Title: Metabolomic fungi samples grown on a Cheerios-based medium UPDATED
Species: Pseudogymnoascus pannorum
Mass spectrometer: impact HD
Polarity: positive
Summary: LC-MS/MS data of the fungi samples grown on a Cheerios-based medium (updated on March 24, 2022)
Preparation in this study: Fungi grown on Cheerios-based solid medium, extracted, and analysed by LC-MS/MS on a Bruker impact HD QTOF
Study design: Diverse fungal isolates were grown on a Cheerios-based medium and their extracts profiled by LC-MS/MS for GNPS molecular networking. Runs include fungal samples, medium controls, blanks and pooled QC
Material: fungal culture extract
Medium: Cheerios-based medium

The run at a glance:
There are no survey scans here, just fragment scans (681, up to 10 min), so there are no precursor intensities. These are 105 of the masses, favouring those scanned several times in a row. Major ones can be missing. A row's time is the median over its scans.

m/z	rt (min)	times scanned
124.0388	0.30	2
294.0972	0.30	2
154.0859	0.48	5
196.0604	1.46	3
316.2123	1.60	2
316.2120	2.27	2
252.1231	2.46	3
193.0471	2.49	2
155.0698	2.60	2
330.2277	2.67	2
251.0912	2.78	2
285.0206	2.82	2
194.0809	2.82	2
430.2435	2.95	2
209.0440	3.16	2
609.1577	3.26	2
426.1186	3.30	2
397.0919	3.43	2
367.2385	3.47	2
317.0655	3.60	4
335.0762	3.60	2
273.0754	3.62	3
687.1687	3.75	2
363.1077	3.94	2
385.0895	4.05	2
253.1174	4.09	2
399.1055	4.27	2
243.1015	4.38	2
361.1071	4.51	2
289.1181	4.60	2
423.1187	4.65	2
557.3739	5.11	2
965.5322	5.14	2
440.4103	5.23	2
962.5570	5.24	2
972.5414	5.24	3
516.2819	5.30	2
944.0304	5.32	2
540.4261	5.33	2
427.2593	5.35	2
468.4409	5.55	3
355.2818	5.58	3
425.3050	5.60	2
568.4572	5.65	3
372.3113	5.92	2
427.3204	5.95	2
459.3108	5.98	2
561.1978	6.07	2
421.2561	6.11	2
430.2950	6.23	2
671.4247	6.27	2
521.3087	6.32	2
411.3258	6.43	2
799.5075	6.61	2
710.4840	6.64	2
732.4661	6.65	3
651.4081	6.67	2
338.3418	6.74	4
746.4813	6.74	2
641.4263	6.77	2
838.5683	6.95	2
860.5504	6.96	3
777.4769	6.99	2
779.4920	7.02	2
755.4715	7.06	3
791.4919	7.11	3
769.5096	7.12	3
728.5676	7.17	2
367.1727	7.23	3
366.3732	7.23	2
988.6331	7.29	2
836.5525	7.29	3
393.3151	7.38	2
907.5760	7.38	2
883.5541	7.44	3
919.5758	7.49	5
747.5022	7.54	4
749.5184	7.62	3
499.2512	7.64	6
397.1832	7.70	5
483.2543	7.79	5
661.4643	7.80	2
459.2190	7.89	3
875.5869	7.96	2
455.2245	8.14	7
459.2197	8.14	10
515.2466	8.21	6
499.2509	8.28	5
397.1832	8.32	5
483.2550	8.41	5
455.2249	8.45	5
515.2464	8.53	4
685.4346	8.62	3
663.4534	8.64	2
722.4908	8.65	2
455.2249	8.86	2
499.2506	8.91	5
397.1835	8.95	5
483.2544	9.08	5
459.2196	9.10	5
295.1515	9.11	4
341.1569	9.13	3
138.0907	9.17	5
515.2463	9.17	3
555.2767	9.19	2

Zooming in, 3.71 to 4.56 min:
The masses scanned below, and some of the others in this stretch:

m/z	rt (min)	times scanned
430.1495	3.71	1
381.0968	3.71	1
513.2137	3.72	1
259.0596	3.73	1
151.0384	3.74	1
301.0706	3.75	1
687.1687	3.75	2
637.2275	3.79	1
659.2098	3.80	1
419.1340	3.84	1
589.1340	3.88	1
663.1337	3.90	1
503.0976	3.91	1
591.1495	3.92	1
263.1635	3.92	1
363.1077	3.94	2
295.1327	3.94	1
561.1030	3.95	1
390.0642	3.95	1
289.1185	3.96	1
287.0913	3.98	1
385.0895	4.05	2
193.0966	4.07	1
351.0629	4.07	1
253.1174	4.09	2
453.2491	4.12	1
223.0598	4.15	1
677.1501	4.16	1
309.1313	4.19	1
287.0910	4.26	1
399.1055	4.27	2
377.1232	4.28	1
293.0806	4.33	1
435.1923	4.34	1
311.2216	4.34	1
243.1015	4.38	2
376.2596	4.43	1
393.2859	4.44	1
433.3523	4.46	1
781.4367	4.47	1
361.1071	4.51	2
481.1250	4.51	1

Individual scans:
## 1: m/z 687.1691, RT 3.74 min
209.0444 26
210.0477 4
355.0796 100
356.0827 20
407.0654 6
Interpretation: Composition C34H32NaO14+; not identified further.
Fragment ions:
  m/z 355.0796 C19H15O7+
  m/z 209.0444 C10H9O5+

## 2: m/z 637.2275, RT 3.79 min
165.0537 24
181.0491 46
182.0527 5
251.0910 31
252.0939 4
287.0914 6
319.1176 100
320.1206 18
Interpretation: Ion formula probably C34H37O12+. This ion alone may not settle the call.
Fragment ions:
  m/z 319.1176 C17H19O6+
  m/z 287.0914 C16H15O5+
  m/z 251.0910 C13H15O5+
  m/z 181.0491 C9H9O4+
  m/z 165.0537 C9H9O3+

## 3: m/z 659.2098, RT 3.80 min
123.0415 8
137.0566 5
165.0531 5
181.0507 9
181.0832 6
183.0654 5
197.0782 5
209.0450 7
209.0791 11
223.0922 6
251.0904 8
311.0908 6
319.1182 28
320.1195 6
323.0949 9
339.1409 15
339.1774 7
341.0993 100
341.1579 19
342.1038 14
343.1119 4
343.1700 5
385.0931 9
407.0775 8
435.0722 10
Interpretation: Tentatively Dechlorogriseofulvin, COC1=CC(=O)CC(C)C12Oc1cc(OC)cc(OC)c1C2=O or a related isomer (C17H18O6, [2M+Na]+). This ion alone may not settle the call.
Fragment ions:
  m/z 343.1119 C26H15O+
  m/z 341.1579 C17H25O7+
  m/z 311.0908 C18H15O5+
  m/z 251.0904 C13H15O5+
  m/z 223.0922 C10H16NaO4+
  m/z 209.0791 C11H13O4+
  m/z 197.0782 C8H14NaO4+
  m/z 183.0654 C9H11O4+
  m/z 181.0832 C8H14NaO3+
  m/z 165.0531 C9H9O3+
  m/z 137.0566 C6H10NaO2+

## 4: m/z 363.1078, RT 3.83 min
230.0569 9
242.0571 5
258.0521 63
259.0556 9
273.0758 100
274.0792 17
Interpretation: C18H19O8+; most likely C18H18O8 as [M+H]+. No structure assigned. Likely class: Benzene and substituted derivatives.
Fragment ions:
  m/z 273.0758 C15H13O5+ loss of C3H6O3
  m/z 258.0521 C14H10O5+•
Structure candidates for C18H18O8 [M+H]+, most likely first:
  CCOC(=O)c1c(O)cc(C)cc1Oc1c(OC)cc(O)cc1C(=O)O (in silico) (12%)
  methyl asterrate, COC(=O)c1cc(O)cc(OC)c1Oc1cc(C)cc(O)c1C(=O)OC (3%)
  other (85%)

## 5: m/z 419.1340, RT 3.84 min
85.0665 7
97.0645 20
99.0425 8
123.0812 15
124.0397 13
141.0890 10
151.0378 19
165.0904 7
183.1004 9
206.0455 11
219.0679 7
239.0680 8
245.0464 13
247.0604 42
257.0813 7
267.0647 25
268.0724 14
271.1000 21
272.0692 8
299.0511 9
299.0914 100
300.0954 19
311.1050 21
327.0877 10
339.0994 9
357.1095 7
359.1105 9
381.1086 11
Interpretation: Ion formula probably C21H23O9+.
Fragment ions:
  m/z 359.1105 C19H19O7+ loss of C2H4O2
  m/z 299.0914 C17H15O5+
  m/z 268.0724 C16H12O4+•
  m/z 267.0647 C16H11O4+
  m/z 247.0604 C13H11O5+
  m/z 183.1004 C10H15O3+
  m/z 165.0904 C10H13O2+
  m/z 151.0378 C8H7O3+
  m/z 97.0645 C6H9O+
Structure candidates for C21H22O9 [M+H]+, most likely first:
  Actofunicone, COC(=O)c1cc(OC)cc(OC)c1C(=O)c1coc(CC(C)OC(C)=O)cc1=O (35%)
  other (65%)

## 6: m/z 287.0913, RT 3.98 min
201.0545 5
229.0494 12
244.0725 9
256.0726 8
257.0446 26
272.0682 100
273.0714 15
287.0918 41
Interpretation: Composition C16H15O5+; not identified further.
Fragment ions:
  m/z 287.0918 C16H15O5+ (precursor)
  m/z 272.0682 C15H12O5+•
  m/z 257.0446 C14H9O5+ loss of C2H6
  m/z 229.0494 C13H9O4+ loss of C3H6O
  m/z 201.0545 C12H9O3+ loss of C4H6O2

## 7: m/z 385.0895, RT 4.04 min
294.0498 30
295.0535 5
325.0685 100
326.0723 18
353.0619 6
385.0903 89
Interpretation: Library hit: methyl asterrate; C18H18O8; [M+Na]+; COC(=O)c1cc(O)cc(OC)c1Oc1cc(C)cc(O)c1C(=O)OC.
Fragment ions:
  m/z 385.0903 C18H18NaO8+ (precursor)
  m/z 353.0619 C17H14NaO7+ loss of CH4O

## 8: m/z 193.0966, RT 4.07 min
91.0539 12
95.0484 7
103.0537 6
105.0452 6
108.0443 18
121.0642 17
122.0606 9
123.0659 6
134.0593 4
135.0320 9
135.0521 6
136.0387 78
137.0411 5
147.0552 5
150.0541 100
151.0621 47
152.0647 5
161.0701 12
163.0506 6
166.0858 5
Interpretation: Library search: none. Tentative formulas, best first: C10H13N2O2+ 0.60. Top candidate: [M+H]+ of C10H12N2O2. Assuming C10H13N2O2+: fragments: 166.0858 C9H12NO2+, 163.0506 C8H7N2O2+, 161.0701 C9H9N2O+, 150.0541 C8H8NO2+, 147.0552 C8H7N2O+, 136.0387 C7H6NO2+, 134.0593 C8H8NO+, 121.0642 C8H9O+, 108.0443 C6H6NO+, 105.0452 C6H5N2+, 103.0537 C8H7+, 95.0484 C6H7O+, 91.0539 C7H7+. Neutral losses: CH4O to 161.0701.

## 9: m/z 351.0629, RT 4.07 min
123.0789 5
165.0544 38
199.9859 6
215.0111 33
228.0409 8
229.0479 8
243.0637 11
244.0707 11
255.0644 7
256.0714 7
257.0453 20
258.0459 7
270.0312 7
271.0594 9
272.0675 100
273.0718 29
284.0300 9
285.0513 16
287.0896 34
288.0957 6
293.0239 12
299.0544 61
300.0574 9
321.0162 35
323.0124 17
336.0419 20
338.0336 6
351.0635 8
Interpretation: Ion formula probably C17H16ClO6+.
Fragment ions:
  m/z 351.0635 C17H16ClO6+ (precursor)
  m/z 321.0162 C15H10ClO6+ loss of C2H6
  m/z 287.0896 C16H15O5+ loss of CHClO
  m/z 285.0513 C13H14ClO5+ loss of C4H2O
  m/z 272.0675 C15H12O5+•
  m/z 271.0594 C15H11O5+ loss of C2H5ClO
  m/z 255.0644 C15H11O4+ loss of C2H5ClO2
  m/z 243.0637 C14H11O4+
  m/z 229.0479 C13H9O4+
  m/z 165.0544 C9H9O3+
Structure candidates for C17H15ClO6 [M+H]+, most likely first:
  griseophenone, COC1=CC(=O)C=C(C)C12Oc1c(Cl)c(OC)cc(OC)c1C2=O (45%)
  other (55%)

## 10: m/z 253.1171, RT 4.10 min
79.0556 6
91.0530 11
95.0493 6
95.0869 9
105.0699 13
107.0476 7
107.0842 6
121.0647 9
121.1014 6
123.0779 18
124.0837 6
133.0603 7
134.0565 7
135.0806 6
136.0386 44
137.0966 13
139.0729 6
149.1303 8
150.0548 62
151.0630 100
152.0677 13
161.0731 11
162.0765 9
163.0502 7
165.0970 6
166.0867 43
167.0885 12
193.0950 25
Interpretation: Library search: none. Tentative formulas, best first: C12H17N2O4+ 0.10. Neutral losses: C2H4O2 to 193.0950. Fragments with one fitting formula: 135.0806 C9H11O+, 121.1014 C9H13+, 121.0647 C8H9O+, 105.0699 C8H9+, 95.0493 C6H7O+.

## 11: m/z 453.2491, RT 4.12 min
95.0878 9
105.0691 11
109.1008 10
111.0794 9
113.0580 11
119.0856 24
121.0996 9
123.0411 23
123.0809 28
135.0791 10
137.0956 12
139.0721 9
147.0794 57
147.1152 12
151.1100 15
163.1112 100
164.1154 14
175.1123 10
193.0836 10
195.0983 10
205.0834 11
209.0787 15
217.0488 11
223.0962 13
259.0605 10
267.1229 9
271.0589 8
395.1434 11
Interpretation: C24H37O8+; most likely C24H36O8 as [M+H]+. No structure assigned. A better scan would help confirm this.
Fragment ions:
  m/z 267.1229 C14H19O5+
  m/z 223.0962 C12H15O4+
  m/z 217.0488 C12H9O4+
  m/z 163.1112 C11H15O+
  m/z 147.0794 C10H11O+
  m/z 137.0956 C9H13O+
  m/z 135.0791 C9H11O+
  m/z 119.0856 C9H11+
  m/z 111.0794 C7H11O+
  m/z 109.1008 C8H13+
  m/z 105.0691 C8H9+

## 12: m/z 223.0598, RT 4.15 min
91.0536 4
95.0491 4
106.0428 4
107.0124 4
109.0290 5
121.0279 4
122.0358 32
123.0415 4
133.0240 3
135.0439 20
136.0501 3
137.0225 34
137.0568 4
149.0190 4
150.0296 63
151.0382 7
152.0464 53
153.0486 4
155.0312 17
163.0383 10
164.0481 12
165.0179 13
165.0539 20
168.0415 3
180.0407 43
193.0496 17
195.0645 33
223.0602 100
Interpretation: Composition C11H11O5+; not identified further.
Fragment ions:
  m/z 223.0602 C11H11O5+ (precursor)
  m/z 195.0645 C10H11O4+ loss of CO
  m/z 193.0496 C10H9O4+ loss of CH2O
  m/z 180.0407 C9H8O4+•
  m/z 165.0539 C9H9O3+ loss of C2H2O2
  m/z 165.0179 C8H5O4+ loss of C3H6O
  m/z 163.0383 C9H7O3+ loss of C2H4O2
  m/z 152.0464 C8H8O3+•
  m/z 151.0382 C8H7O3+ loss of C3H4O2
  m/z 137.0225 C7H5O3+ loss of C4H6O2
  m/z 135.0439 C8H7O2+ loss of C3H4O3
  m/z 122.0358 C7H6O2+•
  m/z 121.0279 C7H5O2+
  m/z 109.0290 C6H5O2+
  m/z 95.0491 C6H7O+
  m/z 91.0536 C7H7+

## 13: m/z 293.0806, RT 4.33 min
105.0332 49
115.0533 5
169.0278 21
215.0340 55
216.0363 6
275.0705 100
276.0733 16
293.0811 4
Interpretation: Composition C18H13O4+; not identified further.
Fragment ions:
  m/z 293.0811 C18H13O4+ (precursor)
  m/z 275.0705 C18H11O3+ loss of H2O
  m/z 215.0340 C12H7O4+ loss of C6H6
  m/z 115.0533 C9H7+
  m/z 105.0332 C7H5O+

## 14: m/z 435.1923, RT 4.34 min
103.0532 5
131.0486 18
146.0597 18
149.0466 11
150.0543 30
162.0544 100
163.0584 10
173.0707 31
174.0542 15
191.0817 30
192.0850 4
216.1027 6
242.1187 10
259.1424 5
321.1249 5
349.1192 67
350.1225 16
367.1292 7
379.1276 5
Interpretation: Composition C25H27N2O5+; not identified further. Likely class: Carboxylic acids and derivatives.
Fragment ions:
  m/z 379.1276 C21H19N2O5+ loss of C4H8
  m/z 367.1292 C20H19N2O5+ loss of C5H8
  m/z 321.1249 C24H17O+
  m/z 259.1424 C15H19N2O2+
  m/z 191.0817 C10H11N2O2+
  m/z 174.0542 C10H8NO2+
  m/z 173.0707 C10H9N2O+
  m/z 162.0544 C9H8NO2+
  m/z 150.0543 C8H8NO2+
  m/z 149.0466 C8H7NO2+•
  m/z 146.0597 C9H8NO+
  m/z 131.0486 C9H7O+
  m/z 103.0532 C8H7+

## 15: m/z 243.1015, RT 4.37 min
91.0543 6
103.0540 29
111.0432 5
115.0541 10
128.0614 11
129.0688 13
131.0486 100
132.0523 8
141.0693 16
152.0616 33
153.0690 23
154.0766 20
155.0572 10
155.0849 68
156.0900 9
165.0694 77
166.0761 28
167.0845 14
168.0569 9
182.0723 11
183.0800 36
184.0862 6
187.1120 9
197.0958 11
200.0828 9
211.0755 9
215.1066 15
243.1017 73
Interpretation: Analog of Desmethoxyyangonin (COc1cc(C=Cc2ccccc2)oc(=O)c1); mass difference +14.0157, +CH2. Ion C15H15O3+, neutral C15H14O3. Most simply one more CH2 (methylated form or homolog), position undetermined. The scaffold is a hypothesis.
Fragment ions:
  m/z 243.1017 C15H15O3+ (precursor)
  m/z 215.1066 C14H15O2+ loss of CO
  m/z 211.0755 C14H11O2+ loss of CH4O
  m/z 197.0958 C14H13O+ loss of CH2O2
  m/z 187.1120 C13H15O+ loss of C2O2
  m/z 183.0800 C13H11O+ loss of C2H4O2
  m/z 182.0723 C13H10O+•
  m/z 167.0845 C13H11+ loss of C2H4O3
  m/z 165.0694 C13H9+ loss of C2H6O3
  m/z 155.0849 C12H11+ loss of C3H4O3
  m/z 154.0766 C12H10+•
  m/z 153.0690 C12H9+ loss of C3H6O3
  m/z 152.0616 C12H8+•
  m/z 141.0693 C11H9+
  m/z 131.0486 C9H7O+
  m/z 129.0688 C10H9+
  m/z 128.0614 C10H8+•
  m/z 115.0541 C9H7+
  m/z 103.0540 C8H7+
  m/z 91.0543 C7H7+

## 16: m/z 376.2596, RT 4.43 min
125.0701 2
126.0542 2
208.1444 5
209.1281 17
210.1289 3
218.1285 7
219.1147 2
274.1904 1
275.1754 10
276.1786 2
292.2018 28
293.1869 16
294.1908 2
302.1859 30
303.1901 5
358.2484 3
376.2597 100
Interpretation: Composition C21H34N3O3+; not identified further.
Fragment ions:
  m/z 376.2597 C21H34N3O3+ (precursor)
  m/z 358.2484 C21H32N3O2+ loss of H2O
  m/z 302.1859 C17H24N3O2+ loss of C4H10O
  m/z 293.1869 C19H23N3+•
  m/z 292.2018 C16H26N3O2+ loss of C5H8O
  m/z 275.1754 C16H23N2O2+
  m/z 274.1904 C16H24N3O+
  m/z 218.1285 C12H16N3O+
  m/z 209.1281 C11H17N2O2+
  m/z 208.1444 C11H18N3O+
  m/z 126.0542 C6H8NO2+
  m/z 125.0701 C6H9N2O+

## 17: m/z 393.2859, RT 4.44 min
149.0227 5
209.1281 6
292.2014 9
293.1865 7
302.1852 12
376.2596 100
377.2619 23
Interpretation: [M+NH4]+ of C21H33N3O3; best candidate, uncertain: CC(C)(C)C(=O)Nc1cc(NC(=O)C(C)(C)C)cc(NC(=O)C(C)(C)C)c1. Likely class: Benzene and substituted derivatives.
Fragment ions:
  m/z 376.2596 C21H34N3O3+ loss of NH3
  m/z 302.1852 C19H26O3+•
  m/z 292.2014 C16H26N3O2+
  m/z 209.1281 C11H17N2O2+
  m/z 149.0227 C8H5O3+
Structure candidates for C21H33N3O3 [M+NH4]+, most likely first:
  CC(C)(C)C(=O)Nc1cc(NC(=O)C(C)(C)C)cc(NC(=O)C(C)(C)C)c1 (67%)
  N-[3,5-bis(2-methylbutanoylamino)phenyl]-2-methylbutanamide, CCC(C)C(=O)Nc1cc(NC(=O)C(C)CC)cc(NC(=O)C(C)CC)c1 (5%)
  other (28%)

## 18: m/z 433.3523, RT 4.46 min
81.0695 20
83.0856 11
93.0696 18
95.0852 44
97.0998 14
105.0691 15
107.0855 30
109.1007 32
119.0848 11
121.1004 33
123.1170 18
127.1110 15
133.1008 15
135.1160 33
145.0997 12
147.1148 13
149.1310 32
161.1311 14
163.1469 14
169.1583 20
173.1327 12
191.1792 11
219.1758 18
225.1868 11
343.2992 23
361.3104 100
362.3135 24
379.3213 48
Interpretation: C24H49O6+; most likely C24H48O6 as [M+H]+. No structure assigned.
Fragment ions:
  m/z 361.3104 C24H41O2+
  m/z 343.2992 C24H39O+
  m/z 191.1792 C14H23+
  m/z 173.1327 C13H17+
  m/z 169.1583 C11H21O+
  m/z 163.1469 C12H19+
  m/z 161.1311 C12H17+
  m/z 149.1310 C11H17+
  m/z 145.0997 C11H13+
  m/z 135.1160 C10H15+
  m/z 133.1008 C10H13+
  m/z 127.1110 C8H15O+
  m/z 123.1170 C9H15+
  m/z 121.1004 C9H13+
  m/z 119.0848 C9H11+
  m/z 109.1007 C8H13+
  m/z 107.0855 C8H11+
  m/z 105.0691 C8H9+
  m/z 95.0852 C7H11+
  m/z 93.0696 C7H9+
  m/z 83.0856 C6H11+
  m/z 81.0695 C6H9+
Structure candidates for C24H48O6 [M+H]+, most likely first:
  CCCCCCCC(O)C(O)CCC(O)C(O)CCCCCCCCCCC(=O)O (in silico) (6%)
  Tetrasclerol F, CCCCCCCCCC(O)C(O)CCC(O)C(O)CCCCCCCCC(=O)O (4%)
  other (90%)

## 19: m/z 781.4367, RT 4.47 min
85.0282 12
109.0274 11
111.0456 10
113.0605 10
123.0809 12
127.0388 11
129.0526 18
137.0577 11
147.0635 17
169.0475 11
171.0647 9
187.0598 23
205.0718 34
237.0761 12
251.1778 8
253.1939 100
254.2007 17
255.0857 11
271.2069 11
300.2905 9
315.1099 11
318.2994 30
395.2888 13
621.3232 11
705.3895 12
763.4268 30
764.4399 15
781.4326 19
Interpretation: C41H65O14+; most likely C41H64O14 as [M+H]+. No structure assigned. Likely class: Steroids and steroid derivatives. A better scan would help confirm this.
Fragment ions:
  m/z 781.4326 C41H65O14+ (precursor)
  m/z 763.4268 C41H63O13+ loss of H2O
  m/z 621.3232 C33H49O11+
  m/z 255.0857 C12H15O6+
  m/z 254.2007 C19H26+•
  m/z 253.1939 C19H25+
  m/z 251.1778 C19H23+
  m/z 187.0598 C8H11O5+
  m/z 171.0647 C8H11O4+
  m/z 127.0388 C6H7O3+
  m/z 109.0274 C6H5O2+
  m/z 85.0282 C4H5O2+

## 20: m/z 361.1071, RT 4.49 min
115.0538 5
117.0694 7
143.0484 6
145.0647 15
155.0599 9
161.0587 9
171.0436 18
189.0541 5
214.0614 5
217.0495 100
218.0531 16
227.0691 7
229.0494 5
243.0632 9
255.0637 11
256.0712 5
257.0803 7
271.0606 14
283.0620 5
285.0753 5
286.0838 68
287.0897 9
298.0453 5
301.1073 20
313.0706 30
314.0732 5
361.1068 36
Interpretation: C22H17O5+; most likely C22H16O5 as [M+H]+. No structure assigned.
Fragment ions:
  m/z 361.1068 C22H17O5+ (precursor)
  m/z 286.0838 C16H14O5+•
  m/z 285.0753 C16H13O5+ loss of C6H4
  m/z 257.0803 C15H13O4+
  m/z 255.0637 C15H11O4+
  m/z 243.0632 C14H11O4+
  m/z 229.0494 C13H9O4+
  m/z 227.0691 C14H11O3+
  m/z 217.0495 C12H9O4+
  m/z 189.0541 C11H9O3+
  m/z 171.0436 C11H7O2+
  m/z 161.0587 C10H9O2+
  m/z 145.0647 C10H9O+
  m/z 143.0484 C10H7O+
  m/z 117.0694 C9H9+
  m/z 115.0538 C9H7+

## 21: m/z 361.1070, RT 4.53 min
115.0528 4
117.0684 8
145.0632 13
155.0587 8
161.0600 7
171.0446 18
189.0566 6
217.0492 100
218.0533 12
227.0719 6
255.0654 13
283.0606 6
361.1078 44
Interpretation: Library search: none. No formula scored well.

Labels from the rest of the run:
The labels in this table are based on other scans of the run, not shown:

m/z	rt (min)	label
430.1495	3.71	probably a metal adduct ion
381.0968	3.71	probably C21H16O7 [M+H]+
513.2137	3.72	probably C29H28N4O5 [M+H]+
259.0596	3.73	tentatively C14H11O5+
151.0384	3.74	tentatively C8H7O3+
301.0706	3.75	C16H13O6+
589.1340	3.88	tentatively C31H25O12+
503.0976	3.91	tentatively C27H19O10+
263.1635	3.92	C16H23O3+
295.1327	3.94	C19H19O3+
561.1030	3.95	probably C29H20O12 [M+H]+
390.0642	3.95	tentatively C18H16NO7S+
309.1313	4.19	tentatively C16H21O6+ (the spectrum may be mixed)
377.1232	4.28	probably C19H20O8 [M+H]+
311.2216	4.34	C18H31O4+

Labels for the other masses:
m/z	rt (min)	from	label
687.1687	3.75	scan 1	C34H32NaO14+
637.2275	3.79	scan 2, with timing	probably [2M+H]+ of the molecule that gives 659.2098 (tentatively Dechlorogriseofulvin or an isomer)
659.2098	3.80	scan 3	tentatively Dechlorogriseofulvin or an isomer, C17H18O6 [2M+Na]+
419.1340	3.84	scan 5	tentatively C21H23O9+
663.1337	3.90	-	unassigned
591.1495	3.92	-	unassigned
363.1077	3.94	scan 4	probably C18H18O8 [M+H]+
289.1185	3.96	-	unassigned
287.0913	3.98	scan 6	C16H15O5+
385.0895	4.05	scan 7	putatively methyl asterrate, C18H18O8 [M+Na]+
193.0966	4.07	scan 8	unassigned
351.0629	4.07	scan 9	tentatively C17H16ClO6+
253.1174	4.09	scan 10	unassigned
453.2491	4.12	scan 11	probably C24H36O8 [M+H]+
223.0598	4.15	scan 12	C11H11O5+
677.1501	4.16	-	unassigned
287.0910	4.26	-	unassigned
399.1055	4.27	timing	probably [M+Na]+ of the molecule that gives 377.1232 (C19H20O8)
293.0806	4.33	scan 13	C18H13O4+
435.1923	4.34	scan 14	C25H27N2O5+
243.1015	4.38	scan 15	C15H15O3+
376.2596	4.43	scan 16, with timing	probably [M+H]+ of the molecule that gives 393.2859 (C21H33N3O3), usually a lab contaminant
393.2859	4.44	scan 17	tentatively CC(C)(C)C(=O)Nc1cc(NC(=O)C(C)(C)C)cc(NC(=O)C(C)(C)C)c1, C21H33N3O3 [M+NH4]+, usually a lab contaminant
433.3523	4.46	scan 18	probably C24H48O6 [M+H]+
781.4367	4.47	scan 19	probably C41H64O14 [M+H]+
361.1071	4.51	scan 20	probably C22H16O5 [M+H]+
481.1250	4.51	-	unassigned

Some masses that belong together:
- At 3.80 min, 2 masses probably come from one molecule, tentatively Dechlorogriseofulvin or an isomer (C17H18O6): 659.2098 [2M+Na]+ and 637.2275 [2M+H]+.
- At 4.28 min, 2 masses probably come from one molecule, C19H20O8: 377.1232 [M+H]+ and 399.1055 [M+Na]+.
- At 4.44 min, 2 masses probably come from one molecule, tentatively CC(C)(C)C(=O)Nc1cc(NC(=O)C(C)(C)C)cc(NC(=O)C(C)(C)C)c1 (C21H33N3O3), usually a lab contaminant: 393.2859 [M+NH4]+ and 376.2596 [M+H]+.